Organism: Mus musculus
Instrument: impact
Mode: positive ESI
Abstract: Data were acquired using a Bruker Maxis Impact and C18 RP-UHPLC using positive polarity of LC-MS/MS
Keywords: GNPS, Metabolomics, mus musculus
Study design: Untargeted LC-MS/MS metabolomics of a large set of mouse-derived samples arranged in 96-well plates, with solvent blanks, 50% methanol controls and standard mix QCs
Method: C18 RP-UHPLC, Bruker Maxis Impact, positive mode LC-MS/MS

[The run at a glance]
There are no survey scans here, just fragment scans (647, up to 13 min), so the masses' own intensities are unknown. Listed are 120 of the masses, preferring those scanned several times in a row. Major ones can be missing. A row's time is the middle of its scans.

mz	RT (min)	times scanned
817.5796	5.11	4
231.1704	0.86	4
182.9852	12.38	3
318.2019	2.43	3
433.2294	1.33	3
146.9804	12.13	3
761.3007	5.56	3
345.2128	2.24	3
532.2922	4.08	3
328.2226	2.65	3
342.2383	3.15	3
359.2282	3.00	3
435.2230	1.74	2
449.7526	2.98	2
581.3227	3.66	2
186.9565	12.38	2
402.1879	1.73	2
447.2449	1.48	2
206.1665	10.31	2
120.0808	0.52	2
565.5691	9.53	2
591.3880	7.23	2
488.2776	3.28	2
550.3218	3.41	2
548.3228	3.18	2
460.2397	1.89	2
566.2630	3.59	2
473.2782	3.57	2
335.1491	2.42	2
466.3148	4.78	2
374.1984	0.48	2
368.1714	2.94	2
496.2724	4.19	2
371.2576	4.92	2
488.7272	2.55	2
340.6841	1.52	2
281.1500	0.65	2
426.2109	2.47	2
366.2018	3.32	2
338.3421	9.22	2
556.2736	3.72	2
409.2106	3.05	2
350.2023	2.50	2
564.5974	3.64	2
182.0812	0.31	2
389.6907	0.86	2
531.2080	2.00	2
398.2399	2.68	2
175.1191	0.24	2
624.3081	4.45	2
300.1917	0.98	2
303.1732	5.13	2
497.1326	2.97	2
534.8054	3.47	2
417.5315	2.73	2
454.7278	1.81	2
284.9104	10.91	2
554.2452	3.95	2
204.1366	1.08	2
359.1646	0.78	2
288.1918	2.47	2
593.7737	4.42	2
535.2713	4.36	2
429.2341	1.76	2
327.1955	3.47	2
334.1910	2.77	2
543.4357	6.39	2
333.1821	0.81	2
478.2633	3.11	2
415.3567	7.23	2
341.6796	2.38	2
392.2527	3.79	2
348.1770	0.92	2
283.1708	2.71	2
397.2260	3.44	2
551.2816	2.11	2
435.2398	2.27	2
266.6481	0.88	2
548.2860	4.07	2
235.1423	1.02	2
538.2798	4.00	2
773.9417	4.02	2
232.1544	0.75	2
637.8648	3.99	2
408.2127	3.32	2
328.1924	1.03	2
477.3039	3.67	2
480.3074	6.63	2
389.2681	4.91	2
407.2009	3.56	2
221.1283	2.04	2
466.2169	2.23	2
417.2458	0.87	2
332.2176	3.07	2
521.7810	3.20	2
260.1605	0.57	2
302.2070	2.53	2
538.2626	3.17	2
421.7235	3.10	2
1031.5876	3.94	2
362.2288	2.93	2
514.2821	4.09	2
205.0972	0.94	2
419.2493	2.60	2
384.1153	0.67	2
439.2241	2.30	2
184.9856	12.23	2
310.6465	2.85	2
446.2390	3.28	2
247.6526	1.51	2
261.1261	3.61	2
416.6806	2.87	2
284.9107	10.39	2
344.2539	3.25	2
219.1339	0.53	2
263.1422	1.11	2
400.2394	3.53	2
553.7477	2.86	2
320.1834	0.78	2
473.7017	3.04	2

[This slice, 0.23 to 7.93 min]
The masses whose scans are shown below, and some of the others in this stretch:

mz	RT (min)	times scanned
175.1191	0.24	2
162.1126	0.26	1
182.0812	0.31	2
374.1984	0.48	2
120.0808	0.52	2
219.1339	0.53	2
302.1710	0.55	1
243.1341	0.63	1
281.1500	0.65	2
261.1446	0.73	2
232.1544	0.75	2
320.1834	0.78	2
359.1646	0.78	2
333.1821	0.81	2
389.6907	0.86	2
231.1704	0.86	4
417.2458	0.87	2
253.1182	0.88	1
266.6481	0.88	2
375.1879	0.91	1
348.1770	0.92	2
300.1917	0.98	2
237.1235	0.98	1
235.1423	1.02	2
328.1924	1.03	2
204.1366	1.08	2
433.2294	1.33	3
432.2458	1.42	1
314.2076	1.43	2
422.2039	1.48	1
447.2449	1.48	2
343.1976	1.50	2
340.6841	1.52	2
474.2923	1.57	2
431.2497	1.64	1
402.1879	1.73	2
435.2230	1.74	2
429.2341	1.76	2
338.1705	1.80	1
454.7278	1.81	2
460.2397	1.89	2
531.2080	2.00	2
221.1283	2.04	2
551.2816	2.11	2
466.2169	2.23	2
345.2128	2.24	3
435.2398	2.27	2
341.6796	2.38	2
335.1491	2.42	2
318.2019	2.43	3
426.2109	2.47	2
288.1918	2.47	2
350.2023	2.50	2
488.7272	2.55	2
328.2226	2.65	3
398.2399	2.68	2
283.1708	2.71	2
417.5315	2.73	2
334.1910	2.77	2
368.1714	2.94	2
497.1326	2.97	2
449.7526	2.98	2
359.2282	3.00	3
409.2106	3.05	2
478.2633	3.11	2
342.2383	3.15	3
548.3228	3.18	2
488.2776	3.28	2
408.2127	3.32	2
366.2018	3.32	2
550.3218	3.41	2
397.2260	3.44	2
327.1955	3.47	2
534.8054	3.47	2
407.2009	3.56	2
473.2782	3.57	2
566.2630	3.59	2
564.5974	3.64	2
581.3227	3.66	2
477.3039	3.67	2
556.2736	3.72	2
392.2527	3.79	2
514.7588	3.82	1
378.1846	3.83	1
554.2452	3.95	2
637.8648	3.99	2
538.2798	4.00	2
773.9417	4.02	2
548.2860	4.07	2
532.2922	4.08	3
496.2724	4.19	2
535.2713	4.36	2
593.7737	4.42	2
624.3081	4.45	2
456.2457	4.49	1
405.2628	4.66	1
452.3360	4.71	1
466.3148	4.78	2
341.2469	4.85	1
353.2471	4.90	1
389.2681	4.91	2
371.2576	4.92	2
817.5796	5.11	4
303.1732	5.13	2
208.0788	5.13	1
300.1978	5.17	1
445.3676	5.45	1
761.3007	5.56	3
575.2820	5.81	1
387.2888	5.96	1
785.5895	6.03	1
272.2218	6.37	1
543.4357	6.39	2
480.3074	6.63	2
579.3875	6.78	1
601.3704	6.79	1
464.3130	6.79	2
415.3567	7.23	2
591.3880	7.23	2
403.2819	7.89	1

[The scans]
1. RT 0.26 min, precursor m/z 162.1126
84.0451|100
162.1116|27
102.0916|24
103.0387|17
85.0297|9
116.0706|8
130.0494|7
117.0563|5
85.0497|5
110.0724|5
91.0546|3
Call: Composition C7H16NO3+; not identified further.
Assigned peaks: 162.1116 = precursor; 116.0706 = C5H10NO2+ loss of C2H6O; 103.0387 = C4H7O3+ loss of C3H9N; 102.0916 = C5H12NO+ loss of C2H4O2; 84.0451 = C4H6NO+
Candidates for C7H16NO3 [M]+, with the chance of each: 0.24 Carnitine, C[N+](C)(C)CC(O)CC(=O)O; 0.76 not listed

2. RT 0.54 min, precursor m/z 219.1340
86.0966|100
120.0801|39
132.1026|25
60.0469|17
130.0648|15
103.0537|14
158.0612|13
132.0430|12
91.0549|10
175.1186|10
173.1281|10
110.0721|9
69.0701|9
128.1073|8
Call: Likely formula C9H18N2O4 ([M+H]+, ion C9H19N2O4+). Class: Carboxylic acids and derivatives.
Assigned peaks: 173.1281 = C8H17N2O2+ loss of CH2O2; 132.1026 = C6H14NO2+ loss of C3H5NO2; 130.0648 = C9H8N+; 128.1073 = C7H14NO+ loss of C2H5NO3; 103.0537 = C8H7+; 91.0549 = C7H7+; 86.0966 = C5H12N+ loss of C4H7NO4; 69.0701 = C5H9+ loss of C4H10N2O4

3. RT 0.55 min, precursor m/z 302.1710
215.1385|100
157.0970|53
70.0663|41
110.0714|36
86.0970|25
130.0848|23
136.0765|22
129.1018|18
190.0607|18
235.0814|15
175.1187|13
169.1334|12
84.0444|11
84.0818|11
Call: Likely formula C13H23N3O5 ([M+H]+, ion C13H24N3O5+).
Assigned peaks: 215.1385 = C10H19N2O3+ loss of C3H5NO2; 169.1334 = C9H17N2O+ loss of C4H7NO4; 157.0970 = C7H13N2O2+ loss of C6H11NO3; 110.0714 = C5H8N3+ loss of C8H16O5; 86.0970 = C5H12N+; 84.0444 = C4H6NO+

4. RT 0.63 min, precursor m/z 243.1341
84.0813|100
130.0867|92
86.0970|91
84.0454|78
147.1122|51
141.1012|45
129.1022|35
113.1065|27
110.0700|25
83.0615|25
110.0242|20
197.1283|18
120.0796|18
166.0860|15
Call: Composition C11H19N2O4+; not identified further.
Assigned peaks: 197.1283 = C10H17N2O2+ loss of CH2O2; 166.0860 = C9H12NO2+ loss of C2H7NO2; 147.1122 = C6H15N2O2+ loss of C5H4O2; 141.1012 = C7H13N2O+ loss of C4H6O3; 130.0867 = C6H12NO2+ loss of C5H7NO2; 113.1065 = C6H13N2+ loss of C5H6O4; 110.0242 = C5H4NO2+ loss of C6H15NO2; 86.0970 = C5H12N+ loss of C6H7NO4; 84.0813 = C5H10N+ loss of C6H9NO4

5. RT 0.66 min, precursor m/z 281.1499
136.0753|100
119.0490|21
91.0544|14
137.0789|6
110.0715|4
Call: Putatively Tyrosyl-Valine (C14H20N2O4, [M+H]+): c1(O)ccc(CC(N)C(=O)NC(C(=O)O)C(C)C)cc1. Class: Carboxylic acids and derivatives.
Assigned peaks: 136.0753 = C8H10NO+ tyrosine immonium; 119.0490 = C8H7O+ loss of C6H14N2O3; 91.0544 = C7H7+ benzyl/tropylium

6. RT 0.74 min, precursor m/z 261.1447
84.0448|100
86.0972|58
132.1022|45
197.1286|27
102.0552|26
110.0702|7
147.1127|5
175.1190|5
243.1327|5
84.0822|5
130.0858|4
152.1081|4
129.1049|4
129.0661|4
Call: Likely formula C11H20N2O5 ([M+H]+, ion C11H21N2O5+). Class: Carboxylic acids and derivatives.
Assigned peaks: 243.1327 = C11H19N2O4+ loss of H2O; 197.1286 = C10H17N2O2+ loss of CH2O2 + H2O; 147.1127 = C6H15N2O2+ loss of C5H6O3; 132.1022 = C6H14NO2+ loss of C5H7NO3; 130.0858 = C6H12NO2+ loss of C5H9NO3; 102.0552 = C4H8NO2+ loss of C7H13NO3; 86.0972 = C5H12N+ loss of C6H9NO5; 84.0448 = C4H6NO+ loss of C7H15NO4
Candidates for C11H20N2O5 [M+H]+, with the chance of each: 0.50 Glu-Leu, CC(C)CC(NC(=O)C(N)CCC(=O)O)C(=O)O; 0.04 glutamylisoleucine, CCC(C)C(NC(=O)C(N)CCC(=O)O)C(=O)O; 0.46 not listed

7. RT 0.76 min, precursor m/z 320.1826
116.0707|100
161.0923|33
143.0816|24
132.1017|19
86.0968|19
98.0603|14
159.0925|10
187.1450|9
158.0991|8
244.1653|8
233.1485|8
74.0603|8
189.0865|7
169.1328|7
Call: Likely formula C13H25N3O6 ([M+H]+, ion C13H26N3O6+).
Assigned peaks: 244.1653 = C11H22N3O3+ loss of C2H4O3; 233.1485 = C10H21N2O4+ loss of C3H5NO2; 189.0865 = C7H13N2O4+ loss of C6H13NO2; 169.1328 = C9H17N2O+ loss of C4H9NO5; 161.0923 = C6H13N2O3+ loss of C7H13NO3; 143.0816 = C6H11N2O2+ loss of C7H15NO4; 132.1017 = C6H14NO2+ loss of C7H12N2O4; 116.0707 = C5H10NO2+; 98.0603 = C5H8NO+; 86.0968 = C5H12N+; 74.0603 = C3H8NO+
Candidates for C13H25N3O6 [M+H]+, with the chance of each: 0.14 Ser-Thr-Ile, CCC(C)C(NC(=O)C(NC(=O)C(N)CO)C(C)O)C(=O)O; 0.10 Ser-Thr-Leu, CC(C)CC(NC(=O)C(NC(=O)C(N)CO)C(C)O)C(=O)O; 0.76 not listed

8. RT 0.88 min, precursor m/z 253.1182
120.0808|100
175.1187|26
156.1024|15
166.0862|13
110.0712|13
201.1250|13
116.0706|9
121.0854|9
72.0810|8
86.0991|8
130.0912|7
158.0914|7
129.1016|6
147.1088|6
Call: Likely formula C12H16N2O4 ([M+H]+, ion C12H17N2O4+). Class: Carboxylic acids and derivatives.
Assigned peaks: 166.0862 = C9H12NO2+ loss of C3H5NO2; 156.1024 = C8H14NO2+ loss of C4H3NO2; 116.0706 = C5H10NO2+ loss of C7H7NO2; 72.0810 = C4H10N+ loss of C8H7NO4
Candidates for C12H16N2O4 [M+H]+, with the chance of each: 0.16 Ser-phe, NC(CO)C(=O)NC(Cc1ccccc1)C(=O)O; 0.14 H-Phe-Ser-OH, NC(Cc1ccccc1)C(=O)NC(CO)C(=O)O; 0.70 not listed

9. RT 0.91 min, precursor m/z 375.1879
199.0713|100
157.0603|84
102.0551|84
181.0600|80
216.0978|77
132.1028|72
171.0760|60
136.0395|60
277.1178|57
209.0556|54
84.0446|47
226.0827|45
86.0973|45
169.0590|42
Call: Likely formula C15H26N4O7 ([M+H]+, ion C15H27N4O7+).
Assigned peaks: 277.1178 = C14H17N2O4+; 226.0827 = C9H12N3O4+ loss of C6H15NO3; 216.0978 = C8H14N3O4+ loss of C7H13NO3; 199.0713 = C8H11N2O4+ loss of C7H16N2O3; 181.0600 = C8H9N2O3+ loss of C7H18N2O4; 171.0760 = C7H11N2O3+; 157.0603 = C6H9N2O3+; 136.0395 = C7H6NO2+; 102.0551 = C4H8NO2+; 86.0973 = C5H12N+; 84.0446 = C4H6NO+
Candidates for C15H26N4O7 [M+H]+, with the chance of each: 0.13 Asn-Glu-Leu, CC(C)CC(NC(=O)C(CCC(=O)O)NC(=O)C(N)CC(N)=O)C(=O)O; 0.09 Asn-Glu-Ile, CCC(C)C(NC(=O)C(CCC(=O)O)NC(=O)C(N)CC(N)=O)C(=O)O; 0.78 not listed

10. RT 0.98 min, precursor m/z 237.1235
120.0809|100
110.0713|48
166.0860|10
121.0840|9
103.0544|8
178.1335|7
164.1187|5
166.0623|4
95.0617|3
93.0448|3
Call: Likely formula C12H16N2O3 ([M+H]+, ion C12H17N2O3+). Class: Carboxylic acids and derivatives.
Assigned peaks: 166.0860 = C9H12NO2+ loss of C3H5NO; 103.0544 = C8H7+ loss of C4H10N2O3

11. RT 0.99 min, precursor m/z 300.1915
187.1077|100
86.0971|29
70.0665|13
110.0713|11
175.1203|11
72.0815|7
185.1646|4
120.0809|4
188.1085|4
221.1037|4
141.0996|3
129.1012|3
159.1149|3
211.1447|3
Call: Likely formula C14H25N3O4 ([M+H]+, ion C14H26N3O4+).
Assigned peaks: 187.1077 = C8H15N2O3+ loss of C6H11NO; 185.1646 = C10H21N2O+ loss of C4H5NO3; 110.0713 = C5H8N3+ loss of C9H18O4; 86.0971 = C5H12N+; 72.0815 = C4H10N+
Candidates for C14H25N3O4 [M+H]+, with the chance of each: 0.06 Ile-Pro-Ala, CCC(C)C(N)C(=O)N1CCCC1C(=O)NC(C)C(=O)O; 0.04 Leu-Pro-Ala, CC(C)CC(N)C(=O)N1CCCC1C(=O)NC(C)C(=O)O; 0.90 not listed

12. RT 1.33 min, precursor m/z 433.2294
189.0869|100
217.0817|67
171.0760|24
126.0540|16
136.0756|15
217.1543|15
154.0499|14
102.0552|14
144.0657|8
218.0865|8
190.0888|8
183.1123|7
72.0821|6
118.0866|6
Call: Likely formula C18H32N4O8 ([M+H]+, ion C18H33N4O8+).
Assigned peaks: 217.1543 = C10H21N2O3+; 217.0817 = C8H13N2O5+; 189.0869 = C7H13N2O4+; 183.1123 = C9H15N2O2+; 171.0760 = C7H11N2O3+; 154.0499 = C7H8NO3+; 144.0657 = C6H10NO3+; 136.0756 = C8H10NO+; 126.0540 = C6H8NO2+; 118.0866 = C5H12NO2+; 102.0552 = C4H8NO2+
Candidates for C18H32N4O8 [M+H]+, with the chance of each: 0.18 CC(C)C(NC(=O)C(NC(=O)C(CCC(=O)O)NC(=O)C(N)CO)C(C)C)C(=O)O (in silico); 0.82 not listed

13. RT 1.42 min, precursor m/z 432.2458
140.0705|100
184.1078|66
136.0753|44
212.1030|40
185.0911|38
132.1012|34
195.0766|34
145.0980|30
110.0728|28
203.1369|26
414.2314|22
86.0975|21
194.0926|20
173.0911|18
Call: Likely formula C18H33N5O7 ([M+H]+, ion C18H34N5O7+).
Assigned peaks: 414.2314 = C18H32N5O6+ loss of H2O; 212.1030 = C9H14N3O3+; 195.0766 = C9H11N2O3+; 194.0926 = C9H12N3O2+; 185.0911 = C8H13N2O3+; 184.1078 = C8H14N3O2+; 173.0911 = C7H13N2O3+; 140.0705 = C7H10NO2+; 136.0753 = C8H10NO+; 132.1012 = C6H14NO2+
Candidates for C18H33N5O7 [M+H]+, with the chance of each: 0.09 CC(C)CC(NC(=O)C(C)NC(=O)C(NC(=O)C(N)CCC(N)=O)C(C)O)C(=O)O (in silico); 0.05 CCC(C)C(NC(=O)C(C)NC(=O)C(NC(=O)C(N)CCC(N)=O)C(C)O)C(=O)O (in silico); 0.86 not listed

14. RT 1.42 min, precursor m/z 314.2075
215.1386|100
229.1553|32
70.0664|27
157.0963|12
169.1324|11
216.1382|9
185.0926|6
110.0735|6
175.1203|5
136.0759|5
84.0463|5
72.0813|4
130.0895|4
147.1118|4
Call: Likely formula C15H27N3O4 ([M+H]+, ion C15H28N3O4+).
Assigned peaks: 229.1553 = C11H21N2O3+ loss of C4H7NO; 216.1382 = C14H18NO+; 215.1386 = C10H19N2O3+ loss of C5H9NO; 185.0926 = C8H13N2O3+ loss of C7H15NO; 169.1324 = C9H17N2O+ loss of C6H11NO3; 157.0963 = C7H13N2O2+ loss of C8H15NO2; 136.0759 = C8H10NO+ loss of C7H18N2O3; 72.0813 = C4H10N+
Candidates for C15H27N3O4 [M+H]+, with the chance of each: 0.22 Val-Pro-Val, CC(C)C(N)C(=O)N1CCCC1C(=O)NC(C(=O)O)C(C)C; 0.06 Pro-Val-Val, CC(C)C(NC(=O)C(NC(=O)C1CCCN1)C(C)C)C(=O)O; 0.72 not listed

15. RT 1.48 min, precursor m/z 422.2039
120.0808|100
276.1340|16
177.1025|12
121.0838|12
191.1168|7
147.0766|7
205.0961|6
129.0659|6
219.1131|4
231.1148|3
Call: Likely formula C19H27N5O6 ([M+H]+, ion C19H28N5O6+). Class: Polypeptides.
Assigned peaks: 276.1340 = C14H18N3O3+ loss of C5H10N2O3; 205.0961 = C11H13N2O2+; 191.1168 = C11H15N2O+; 177.1025 = C10H13N2O+; 147.0766 = C5H11N2O3+; 129.0659 = C5H9N2O2+

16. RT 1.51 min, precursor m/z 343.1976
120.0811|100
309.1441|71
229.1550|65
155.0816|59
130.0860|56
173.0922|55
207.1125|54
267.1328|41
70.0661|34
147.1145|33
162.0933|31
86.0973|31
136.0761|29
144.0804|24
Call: Likely formula C15H26N4O5 ([M+H]+, ion C15H27N4O5+).
Assigned peaks: 267.1328 = C13H19N2O4+ loss of C2H8N2O; 229.1550 = C11H21N2O3+ loss of C4H6N2O2; 207.1125 = C11H15N2O2+ loss of C4H12N2O3; 173.0922 = C7H13N2O3+ loss of C8H14N2O2; 155.0816 = C7H11N2O2+ loss of C8H16N2O3; 144.0804 = C10H10N+; 136.0761 = C8H10NO+; 130.0860 = C6H12NO2+

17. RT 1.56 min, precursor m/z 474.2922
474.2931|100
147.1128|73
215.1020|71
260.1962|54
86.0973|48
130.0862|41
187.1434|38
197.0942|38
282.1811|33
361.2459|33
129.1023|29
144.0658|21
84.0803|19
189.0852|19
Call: Likely formula C21H39N5O7 ([M+H]+, ion C21H40N5O7+). Class: Carboxylic acids and derivatives.
Assigned peaks: 474.2931 = precursor; 282.1811 = C14H24N3O3+ loss of C7H16N2O4; 260.1962 = C12H26N3O3+; 215.1020 = C9H15N2O4+; 197.0942 = C12H11N3+•; 187.1434 = C9H19N2O2+; 147.1128 = C6H15N2O2+; 144.0658 = C6H10NO3+; 130.0862 = C6H12NO2+; 86.0973 = C5H12N+; 84.0803 = C5H10N+
Candidates for C21H39N5O7 [M+H]+, with the chance of each: 0.13 CC(=O)NC(C)C(=O)NC(C(=O)NC(CC(C)C)C(=O)NC(CCCCN)C(=O)O)C(C)O (in silico); 0.87 not listed

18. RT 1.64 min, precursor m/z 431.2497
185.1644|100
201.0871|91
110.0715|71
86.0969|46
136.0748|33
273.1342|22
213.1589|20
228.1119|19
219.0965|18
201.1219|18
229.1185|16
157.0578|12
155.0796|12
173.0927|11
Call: Likely formula C19H34N4O7 ([M+H]+, ion C19H35N4O7+).
Assigned peaks: 273.1342 = C13H21O6+ loss of C6H14N4O; 229.1185 = C10H17N2O4+; 228.1119 = C13H14N3O+; 219.0965 = C8H15N2O5+; 213.1589 = C11H21N2O2+; 201.1219 = C9H17N2O3+; 201.0871 = C8H13N2O4+; 185.1644 = C10H21N2O+; 173.0927 = C7H13N2O3+; 136.0748 = C8H10NO+; 110.0715 = C5H8N3+; 86.0969 = C5H12N+

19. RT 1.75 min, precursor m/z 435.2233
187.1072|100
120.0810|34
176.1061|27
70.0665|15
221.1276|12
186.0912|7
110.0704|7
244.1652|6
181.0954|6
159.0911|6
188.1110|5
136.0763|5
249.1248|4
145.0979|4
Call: Likely formula C21H30N4O6 ([M+H]+, ion C21H31N4O6+). Class: Polypeptides.
Assigned peaks: 244.1652 = C11H22N3O3+ loss of C10H9NO3; 221.1276 = C12H17N2O2+; 187.1072 = C8H15N2O3+; 186.0912 = C12H12NO+; 176.1061 = C11H14NO+; 159.0911 = C10H11N2+; 136.0763 = C8H10NO+; 110.0704 = C5H8N3+
Candidates for C21H30N4O6 [M+H]+, with the chance of each: 0.21 CC(NC(=O)C1CCCN1C(=O)C(NC(=O)C(N)Cc1ccccc1)C(C)O)C(=O)O (in silico); 0.79 not listed

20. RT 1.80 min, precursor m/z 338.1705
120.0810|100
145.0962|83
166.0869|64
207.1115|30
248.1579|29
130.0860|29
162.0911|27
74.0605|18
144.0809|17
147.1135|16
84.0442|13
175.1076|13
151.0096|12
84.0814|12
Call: Likely formula C16H23N3O5 ([M+H]+, ion C16H24N3O5+).
Assigned peaks: 207.1115 = C11H15N2O2+ loss of C5H9NO3; 175.1076 = C7H15N2O3+ loss of C9H9NO2; 166.0869 = C9H12NO2+ loss of C7H12N2O3; 162.0911 = C10H12NO+ loss of C6H12N2O4; 147.1135 = C6H15N2O2+ loss of C10H9NO3; 145.0962 = C6H13N2O2+ loss of C10H11NO3; 144.0809 = C10H10N+ loss of C6H14N2O5; 130.0860 = C6H12NO2+; 84.0814 = C5H10N+; 84.0442 = C4H6NO+; 74.0605 = C3H8NO+

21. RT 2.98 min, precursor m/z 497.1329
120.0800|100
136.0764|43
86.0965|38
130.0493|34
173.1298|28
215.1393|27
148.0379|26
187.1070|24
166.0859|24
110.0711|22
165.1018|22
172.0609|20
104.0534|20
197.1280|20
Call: Likely formula C20H24N4O9S ([M+H]+, ion C20H25N4O9S+). Class: Carboxylic acids and derivatives. This scan alone may not settle the call.
Assigned peaks: 215.1393 = C10H19N2O3+; 197.1280 = C10H17N2O2+; 187.1070 = C8H15N2O3+; 172.0609 = C7H10NO4+; 166.0859 = C9H12NO2+; 165.1018 = C9H13N2O+; 148.0379 = C6H4N4O+•; 136.0764 = C8H10NO+; 130.0493 = C5H8NO3+; 110.0711 = C5H8N3+; 104.0534 = C4H10NS+; 86.0965 = C5H12N+

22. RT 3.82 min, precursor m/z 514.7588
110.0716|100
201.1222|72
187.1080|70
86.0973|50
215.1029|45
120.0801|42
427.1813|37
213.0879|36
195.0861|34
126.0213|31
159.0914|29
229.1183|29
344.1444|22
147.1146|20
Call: By mass alone: 159.0914 C10H11N2+. Possible markers: 159.0914 (tryptophan immonium).

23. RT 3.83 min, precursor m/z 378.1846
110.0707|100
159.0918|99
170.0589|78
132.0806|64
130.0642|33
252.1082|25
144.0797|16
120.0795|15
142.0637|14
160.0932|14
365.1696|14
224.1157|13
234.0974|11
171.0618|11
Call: By mass alone: 144.0797 C10H10N+, 132.0806 C9H10N+, 130.0642 C9H8N+, 110.0707 C5H8N3+. Possible markers: 130.0642 (indole methylene), 110.0707 (histidine immonium).

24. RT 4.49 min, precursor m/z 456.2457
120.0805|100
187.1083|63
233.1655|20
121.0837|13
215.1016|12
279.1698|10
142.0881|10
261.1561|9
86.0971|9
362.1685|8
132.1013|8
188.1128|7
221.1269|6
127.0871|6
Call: By mass alone: 127.0871 C6H11N2O+, 86.0971 C5H12N+.

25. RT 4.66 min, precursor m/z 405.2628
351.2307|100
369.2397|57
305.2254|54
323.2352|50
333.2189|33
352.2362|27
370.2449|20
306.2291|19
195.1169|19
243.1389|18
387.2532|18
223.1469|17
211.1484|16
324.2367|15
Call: Neutral formula C24H36O5 ([M+H]+); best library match 3a-7,12-diketo-cholanic-acid, SMILES CC(CCC(=O)O)C1CCC2C3C(=O)CC4CC(O)CCC4(C)C3CC(=O)C12C. Belongs to Lipids and lipid-like molecules / Steroids and steroid derivatives.
Assigned peaks: 387.2532 = C24H35O4+ loss of H2O; 369.2397 = C24H33O3+ loss of 2 H2O; 351.2307 = C24H31O2+ loss of 3 H2O; 333.2189 = C24H29O+; 323.2352 = C23H31O+; 305.2254 = C23H29+; 243.1389 = C16H19O2+ loss of C8H18O3; 211.1484 = C16H19+ loss of C8H18O5; 195.1169 = C15H15+

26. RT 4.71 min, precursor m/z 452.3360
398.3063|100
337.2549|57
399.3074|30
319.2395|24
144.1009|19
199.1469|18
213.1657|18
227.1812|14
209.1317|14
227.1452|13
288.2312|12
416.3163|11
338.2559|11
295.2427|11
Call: Likely formula C26H45NO5 ([M+H]+, ion C26H46NO5+). Class: Steroids and steroid derivatives.
Assigned peaks: 416.3163 = C26H42NO3+ loss of 2 H2O; 398.3063 = C26H40NO2+ loss of 3 H2O; 319.2395 = C24H31+; 288.2312 = C19H30NO+ loss of C7H16O4; 209.1317 = C16H17+; 199.1469 = C15H19+; 144.1009 = C7H14NO2+

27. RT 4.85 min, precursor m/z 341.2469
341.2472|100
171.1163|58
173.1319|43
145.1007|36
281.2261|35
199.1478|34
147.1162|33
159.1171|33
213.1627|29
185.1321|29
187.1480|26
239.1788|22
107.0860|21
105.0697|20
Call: Composition C23H33O2+; not identified further. Class: Steroids and steroid derivatives.
Assigned peaks: 341.2472 = precursor; 281.2261 = C21H29+ loss of C2H4O2; 239.1788 = C18H23+ loss of C5H10O2; 213.1627 = C16H21+ loss of C7H12O2; 199.1478 = C15H19+ loss of C8H14O2; 187.1480 = C14H19+ loss of C9H14O2; 185.1321 = C14H17+ loss of C9H16O2; 173.1319 = C13H17+ loss of C10H16O2; 171.1163 = C13H15+ loss of C10H18O2; 159.1171 = C12H15+ loss of C11H18O2; 147.1162 = C11H15+ loss of C12H18O2; 145.1007 = C11H13+ loss of C12H20O2; 107.0860 = C8H11+; 105.0697 = C8H9+

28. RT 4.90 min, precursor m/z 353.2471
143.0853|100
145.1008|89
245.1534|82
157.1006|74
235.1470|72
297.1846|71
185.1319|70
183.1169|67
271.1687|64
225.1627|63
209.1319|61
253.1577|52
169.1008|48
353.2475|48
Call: Composition C24H33O2+; not identified further. Class: Steroids and steroid derivatives. Possibly formed in the source.
Assigned peaks: 353.2475 = precursor; 297.1846 = C20H25O2+ loss of C4H8; 271.1687 = C18H23O2+ loss of C6H10; 253.1577 = C18H21O+ loss of C6H12O; 245.1534 = C16H21O2+ loss of C8H12; 235.1470 = C18H19+ loss of C6H14O2; 225.1627 = C17H21+ loss of C7H12O2; 209.1319 = C16H17+ loss of C8H16O2; 185.1319 = C14H17+ loss of C10H16O2; 183.1169 = C14H15+ loss of C10H18O2; 169.1008 = C13H13+ loss of C11H20O2; 157.1006 = C12H13+ loss of C12H20O2; 145.1008 = C11H13+; 143.0853 = C11H11+

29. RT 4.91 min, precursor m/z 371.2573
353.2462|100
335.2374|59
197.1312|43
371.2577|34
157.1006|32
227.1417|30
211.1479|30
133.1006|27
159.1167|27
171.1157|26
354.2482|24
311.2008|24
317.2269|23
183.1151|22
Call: Composition C24H35O3+; not identified further. Class: Steroids and steroid derivatives. Possibly formed in the source.
Assigned peaks: 371.2577 = precursor; 353.2462 = C24H33O2+ loss of H2O; 335.2374 = C24H31O+ loss of 2 H2O; 317.2269 = C24H29+ loss of 3 H2O; 311.2008 = C21H27O2+ loss of C3H8O; 227.1417 = C16H19O+ loss of C8H16O2; 211.1479 = C16H19+ loss of C8H16O3; 197.1312 = C15H17+ loss of C9H18O3; 171.1157 = C13H15+; 159.1167 = C12H15+; 157.1006 = C12H13+; 133.1006 = C10H13+

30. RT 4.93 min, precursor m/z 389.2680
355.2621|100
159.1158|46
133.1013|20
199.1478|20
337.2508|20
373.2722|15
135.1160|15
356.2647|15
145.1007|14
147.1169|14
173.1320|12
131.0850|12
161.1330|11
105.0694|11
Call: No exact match. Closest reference: 3a,4b,7a-trihydroxy-5b-cholanoic acid, CC(CCC(=O)O)C1CCC2C3C(O)CC4C(O)C(O)CCC4(C)C3CCC12C ([M+H-H2O]+ 391.2843), shifted by -2.0157 (-H2). That gives C24H37O4+. The formula is firmer than the structure.
Assigned peaks: 199.1478 = C15H19+ loss of C9H18O4; 173.1320 = C13H17+; 161.1330 = C12H17+; 159.1158 = C12H15+; 147.1169 = C11H15+; 145.1007 = C11H13+; 135.1160 = C10H15+; 133.1013 = C10H13+; 131.0850 = C10H11+; 105.0694 = C8H9+

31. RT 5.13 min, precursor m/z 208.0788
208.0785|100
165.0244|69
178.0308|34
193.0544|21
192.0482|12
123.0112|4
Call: Likely formula C11H13NOS ([M+H]+, ion C11H14NOS+).
Assigned peaks: 208.0785 = precursor; 193.0544 = C10H11NOS+•; 192.0482 = C10H10NOS+ loss of CH4; 178.0308 = C9H8NOS+ loss of C2H6; 165.0244 = C8H7NOS+•

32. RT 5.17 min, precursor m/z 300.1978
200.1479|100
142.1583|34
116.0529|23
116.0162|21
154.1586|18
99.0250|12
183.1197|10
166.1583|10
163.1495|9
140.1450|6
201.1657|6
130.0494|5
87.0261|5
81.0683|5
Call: By mass alone: 166.1583 C11H20N+, 154.1586 C10H20N+, 142.1583 C9H20N+.

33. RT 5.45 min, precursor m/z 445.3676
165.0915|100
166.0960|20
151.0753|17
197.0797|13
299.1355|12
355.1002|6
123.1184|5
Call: Ion formula probably C29H49O3+. This scan alone may not settle the call.
Assigned peaks: 165.0915 = C10H13O2+; 151.0753 = C9H11O2+

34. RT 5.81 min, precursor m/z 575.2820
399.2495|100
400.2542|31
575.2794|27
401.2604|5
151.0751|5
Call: Ion formula probably C29H44NaO10+. This scan alone may not settle the call.
Assigned peaks: 575.2794 = precursor; 399.2495 = C23H36NaO4+ loss of C6H8O6; 151.0751 = C9H11O2+

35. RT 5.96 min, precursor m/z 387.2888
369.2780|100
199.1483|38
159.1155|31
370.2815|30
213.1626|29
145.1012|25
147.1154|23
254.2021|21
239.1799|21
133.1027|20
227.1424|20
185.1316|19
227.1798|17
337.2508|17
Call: Cholic Acid, Methyl Ester, COC(=O)CCC(C)C1CCC2C3C(O)CC4CC(O)CCC4(C)C3CC(O)C12C; C25H42O5, [M+H-2H2O]+. No standard was run. Class: Steroids and steroid derivatives.
Assigned peaks: 369.2780 = C25H37O2+ loss of H2O; 337.2508 = C24H33O+; 254.2021 = C19H26+•; 239.1799 = C18H23+ loss of C7H16O3; 227.1798 = C17H23+ loss of C8H16O3; 227.1424 = C16H19O+ loss of C9H20O2; 213.1626 = C16H21+ loss of C9H18O3; 199.1483 = C15H19+ loss of C10H20O3; 185.1316 = C14H17+; 145.1012 = C11H13+
Candidates for C25H42O5 [M+H-2H2O]+, with the chance of each: 0.91 Cholic Acid, Methyl Ester, COC(=O)CCC(C)C1CCC2C3C(O)CC4CC(O)CCC4(C)C3CC(O)C12C; 0.09 not listed

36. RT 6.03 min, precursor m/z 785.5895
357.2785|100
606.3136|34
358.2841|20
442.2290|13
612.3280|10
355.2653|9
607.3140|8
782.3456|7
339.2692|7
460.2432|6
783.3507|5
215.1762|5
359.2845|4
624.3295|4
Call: Composition C48H81O8+; not identified further. Class: Steroids and steroid derivatives.
Assigned peaks: 357.2785 = C24H37O2+; 339.2692 = C24H35O+

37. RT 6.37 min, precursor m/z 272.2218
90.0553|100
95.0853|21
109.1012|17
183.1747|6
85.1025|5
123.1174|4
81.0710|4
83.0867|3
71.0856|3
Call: Level 2: C15H29NO3 | [M+H]+ | C(CCCCCCCCCC)C(=O)NC(C)C(=O)O Chain isomers are possible.
Assigned peaks: 183.1747 = C12H23O+ loss of C3H7NO2; 123.1174 = C9H15+ loss of C6H15NO3; 109.1012 = C8H13+ loss of C7H17NO3; 95.0853 = C7H11+ loss of C8H19NO3; 90.0553 = C3H8NO2+ loss of C12H22O

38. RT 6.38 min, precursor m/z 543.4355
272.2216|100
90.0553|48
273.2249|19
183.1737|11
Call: Appears at about the same time as scan 37, and the two masses fit one molecule, C15H29NO3, as [M+H]+ there and [2M+H]+ here. So this ion is probably C30H59N2O6+.
Assigned peaks: 272.2216 = C15H30NO3+; 183.1737 = C12H23O+; 90.0553 = C3H8NO2+

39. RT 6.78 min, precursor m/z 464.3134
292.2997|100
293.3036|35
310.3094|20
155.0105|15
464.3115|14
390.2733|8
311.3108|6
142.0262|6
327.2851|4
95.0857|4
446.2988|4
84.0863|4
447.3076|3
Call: Likely formula C23H46NO6P ([M+H]+, ion C23H47NO6P+). Class: Glycerophospholipids.
Assigned peaks: 464.3115 = precursor; 310.3094 = C20H40NO+ loss of C3H7O5P; 292.2997 = C20H38N+ loss of C3H9O6P; 155.0105 = C3H8O5P+; 142.0262 = C2H9NO4P+; 95.0857 = C7H11+
Candidates for C23H46NO6P [M+H]+, with the chance of each: 0.14 CCCCCC=CCC=CCCCCCCCCNCCOP(=O)(O)OCC(O)CO (in silico); 0.86 not listed

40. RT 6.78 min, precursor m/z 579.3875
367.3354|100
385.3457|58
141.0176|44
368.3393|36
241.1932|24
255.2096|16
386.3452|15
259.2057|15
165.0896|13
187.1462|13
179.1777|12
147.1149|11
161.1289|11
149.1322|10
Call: Composition C33H55O8+; not identified further. Class: Steroids and steroid derivatives.
Assigned peaks: 385.3457 = C27H45O+ loss of C6H10O7; 367.3354 = C27H43+; 259.2057 = C18H27O+; 255.2096 = C19H27+; 241.1932 = C18H25+; 149.1322 = C11H17+; 141.0176 = C6H5O4+

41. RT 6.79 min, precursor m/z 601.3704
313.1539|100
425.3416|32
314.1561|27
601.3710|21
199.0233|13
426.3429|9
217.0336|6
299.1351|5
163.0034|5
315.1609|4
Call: Composition C33H54NaO8+; not identified further. Class: Steroids and steroid derivatives. This ion alone may not settle the call.
Assigned peaks: 601.3710 = precursor; 425.3416 = C29H45O2+ loss of C4H9NaO6; 217.0336 = C8H9O7+; 199.0233 = C8H7O6+

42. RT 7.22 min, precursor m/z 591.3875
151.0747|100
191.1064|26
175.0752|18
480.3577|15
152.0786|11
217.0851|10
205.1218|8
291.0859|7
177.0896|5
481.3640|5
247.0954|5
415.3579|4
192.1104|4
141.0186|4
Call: Composition C34H55O8+; not identified further. Class: Prenol lipids.
Assigned peaks: 480.3577 = C32H48O3+•; 415.3579 = C28H47O2+ loss of C6H8O6; 291.0859 = C15H15O6+; 247.0954 = C14H15O4+; 217.0851 = C13H13O3+; 205.1218 = C13H17O2+; 191.1064 = C12H15O2+; 177.0896 = C11H13O2+; 175.0752 = C11H11O2+; 151.0747 = C9H11O2+

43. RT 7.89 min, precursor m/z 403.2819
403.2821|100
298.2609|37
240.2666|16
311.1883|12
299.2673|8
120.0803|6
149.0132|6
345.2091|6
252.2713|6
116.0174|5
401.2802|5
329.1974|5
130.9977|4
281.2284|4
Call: No annotation.

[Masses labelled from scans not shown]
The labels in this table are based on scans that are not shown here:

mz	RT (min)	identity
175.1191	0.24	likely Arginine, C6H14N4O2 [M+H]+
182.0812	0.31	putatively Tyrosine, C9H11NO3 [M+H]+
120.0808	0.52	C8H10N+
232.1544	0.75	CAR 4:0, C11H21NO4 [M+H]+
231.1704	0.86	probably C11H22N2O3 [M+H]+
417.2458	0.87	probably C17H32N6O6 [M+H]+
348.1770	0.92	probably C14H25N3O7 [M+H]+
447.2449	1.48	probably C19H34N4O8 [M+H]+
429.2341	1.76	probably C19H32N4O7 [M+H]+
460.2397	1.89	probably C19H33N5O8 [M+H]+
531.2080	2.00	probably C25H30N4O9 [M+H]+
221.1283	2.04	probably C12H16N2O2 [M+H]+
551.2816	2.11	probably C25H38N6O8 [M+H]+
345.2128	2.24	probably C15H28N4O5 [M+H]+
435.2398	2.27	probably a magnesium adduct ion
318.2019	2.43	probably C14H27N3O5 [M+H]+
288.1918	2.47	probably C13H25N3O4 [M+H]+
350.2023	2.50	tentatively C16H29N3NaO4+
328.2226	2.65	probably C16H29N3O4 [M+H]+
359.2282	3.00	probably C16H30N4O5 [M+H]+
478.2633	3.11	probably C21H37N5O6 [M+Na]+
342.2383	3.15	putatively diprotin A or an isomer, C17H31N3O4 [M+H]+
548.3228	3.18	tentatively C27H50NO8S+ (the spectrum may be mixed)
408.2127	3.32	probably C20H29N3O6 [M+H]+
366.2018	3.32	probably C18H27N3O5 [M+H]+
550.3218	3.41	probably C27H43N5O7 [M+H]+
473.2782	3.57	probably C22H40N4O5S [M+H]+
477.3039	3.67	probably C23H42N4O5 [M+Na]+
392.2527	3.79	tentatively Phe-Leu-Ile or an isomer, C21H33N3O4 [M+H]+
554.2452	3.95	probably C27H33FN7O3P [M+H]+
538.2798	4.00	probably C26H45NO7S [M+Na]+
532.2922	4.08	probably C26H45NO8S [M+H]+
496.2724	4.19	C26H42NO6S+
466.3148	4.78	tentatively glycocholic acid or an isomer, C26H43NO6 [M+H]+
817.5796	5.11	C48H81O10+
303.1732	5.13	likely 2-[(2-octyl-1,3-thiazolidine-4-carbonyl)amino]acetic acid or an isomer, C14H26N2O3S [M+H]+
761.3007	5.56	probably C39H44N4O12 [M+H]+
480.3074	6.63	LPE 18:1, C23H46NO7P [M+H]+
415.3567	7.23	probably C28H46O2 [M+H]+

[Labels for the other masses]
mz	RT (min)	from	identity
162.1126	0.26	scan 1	C7H16NO3+
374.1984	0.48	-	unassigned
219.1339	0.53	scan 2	probably C9H18N2O4 [M+H]+
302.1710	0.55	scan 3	probably C13H23N3O5 [M+H]+
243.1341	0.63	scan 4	C11H19N2O4+
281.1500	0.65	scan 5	putatively Tyrosyl-Valine, C14H20N2O4 [M+H]+
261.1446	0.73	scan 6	probably C11H20N2O5 [M+H]+
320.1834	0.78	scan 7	probably C13H25N3O6 [M+H]+
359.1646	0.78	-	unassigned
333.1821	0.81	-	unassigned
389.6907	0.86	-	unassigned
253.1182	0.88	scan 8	probably C12H16N2O4 [M+H]+
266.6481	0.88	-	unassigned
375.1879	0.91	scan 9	probably C15H26N4O7 [M+H]+
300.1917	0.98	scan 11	probably C14H25N3O4 [M+H]+
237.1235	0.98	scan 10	probably C12H16N2O3 [M+H]+
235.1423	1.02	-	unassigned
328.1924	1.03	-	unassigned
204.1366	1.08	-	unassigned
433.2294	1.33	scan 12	probably C18H32N4O8 [M+H]+
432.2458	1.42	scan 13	probably C18H33N5O7 [M+H]+
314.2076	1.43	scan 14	probably C15H27N3O4 [M+H]+
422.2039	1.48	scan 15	probably C19H27N5O6 [M+H]+
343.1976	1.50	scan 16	probably C15H26N4O5 [M+H]+
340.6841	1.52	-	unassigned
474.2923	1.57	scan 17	probably C21H39N5O7 [M+H]+
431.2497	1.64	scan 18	probably C19H34N4O7 [M+H]+
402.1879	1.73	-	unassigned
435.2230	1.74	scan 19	probably C21H30N4O6 [M+H]+
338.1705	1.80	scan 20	probably C16H23N3O5 [M+H]+
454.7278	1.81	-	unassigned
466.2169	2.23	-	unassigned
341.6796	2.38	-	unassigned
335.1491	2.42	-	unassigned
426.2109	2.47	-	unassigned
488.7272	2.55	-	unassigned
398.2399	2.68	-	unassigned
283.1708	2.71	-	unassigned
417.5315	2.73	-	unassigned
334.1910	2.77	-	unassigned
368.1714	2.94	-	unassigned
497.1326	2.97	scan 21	probably C20H24N4O9S [M+H]+
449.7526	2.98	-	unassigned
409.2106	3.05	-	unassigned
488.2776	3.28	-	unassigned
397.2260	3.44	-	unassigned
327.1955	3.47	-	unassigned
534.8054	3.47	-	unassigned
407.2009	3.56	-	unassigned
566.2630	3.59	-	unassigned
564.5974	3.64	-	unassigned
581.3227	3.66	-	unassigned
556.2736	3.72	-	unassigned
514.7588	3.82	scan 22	unassigned
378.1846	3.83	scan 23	unassigned
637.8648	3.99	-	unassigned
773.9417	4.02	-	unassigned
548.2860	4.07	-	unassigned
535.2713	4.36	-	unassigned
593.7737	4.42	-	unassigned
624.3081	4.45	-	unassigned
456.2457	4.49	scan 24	unassigned
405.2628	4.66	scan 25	putatively 3a-7,12-diketo-cholanic-acid, C24H36O5 [M+H]+
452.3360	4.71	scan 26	probably C26H45NO5 [M+H]+
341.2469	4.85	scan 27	C23H33O2+
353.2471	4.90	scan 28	C24H33O2+
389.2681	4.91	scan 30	C24H37O4+
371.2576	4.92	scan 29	C24H35O3+
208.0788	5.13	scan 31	probably C11H13NOS [M+H]+
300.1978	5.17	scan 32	unassigned
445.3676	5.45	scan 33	tentatively C29H49O3+
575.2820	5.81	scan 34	tentatively C29H44NaO10+
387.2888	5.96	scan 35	Cholic Acid, Methyl Ester, C25H42O5 [M+H-2H2O]+
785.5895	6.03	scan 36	C48H81O8+
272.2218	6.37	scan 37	putatively CCCCCCCCCCCC(=O)NC(C)C(=O)O or an isomer, C15H29NO3 [M+H]+
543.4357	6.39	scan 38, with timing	probably [2M+H]+ of the molecule that gives 272.2218 (putatively CCCCCCCCCCCC(=O)NC(C)C(=O)O or an isomer)
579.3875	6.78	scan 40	C33H55O8+
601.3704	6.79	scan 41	probably C33H54NaO8+
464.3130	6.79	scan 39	probably C23H46NO6P [M+H]+
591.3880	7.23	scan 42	C34H55O8+
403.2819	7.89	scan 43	unassigned

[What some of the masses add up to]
- At 6.37 min, 2 masses probably come from one molecule, putatively CCCCCCCCCCCC(=O)NC(C)C(=O)O or an isomer (C15H29NO3): 272.2218 [M+H]+ and 543.4357 [2M+H]+.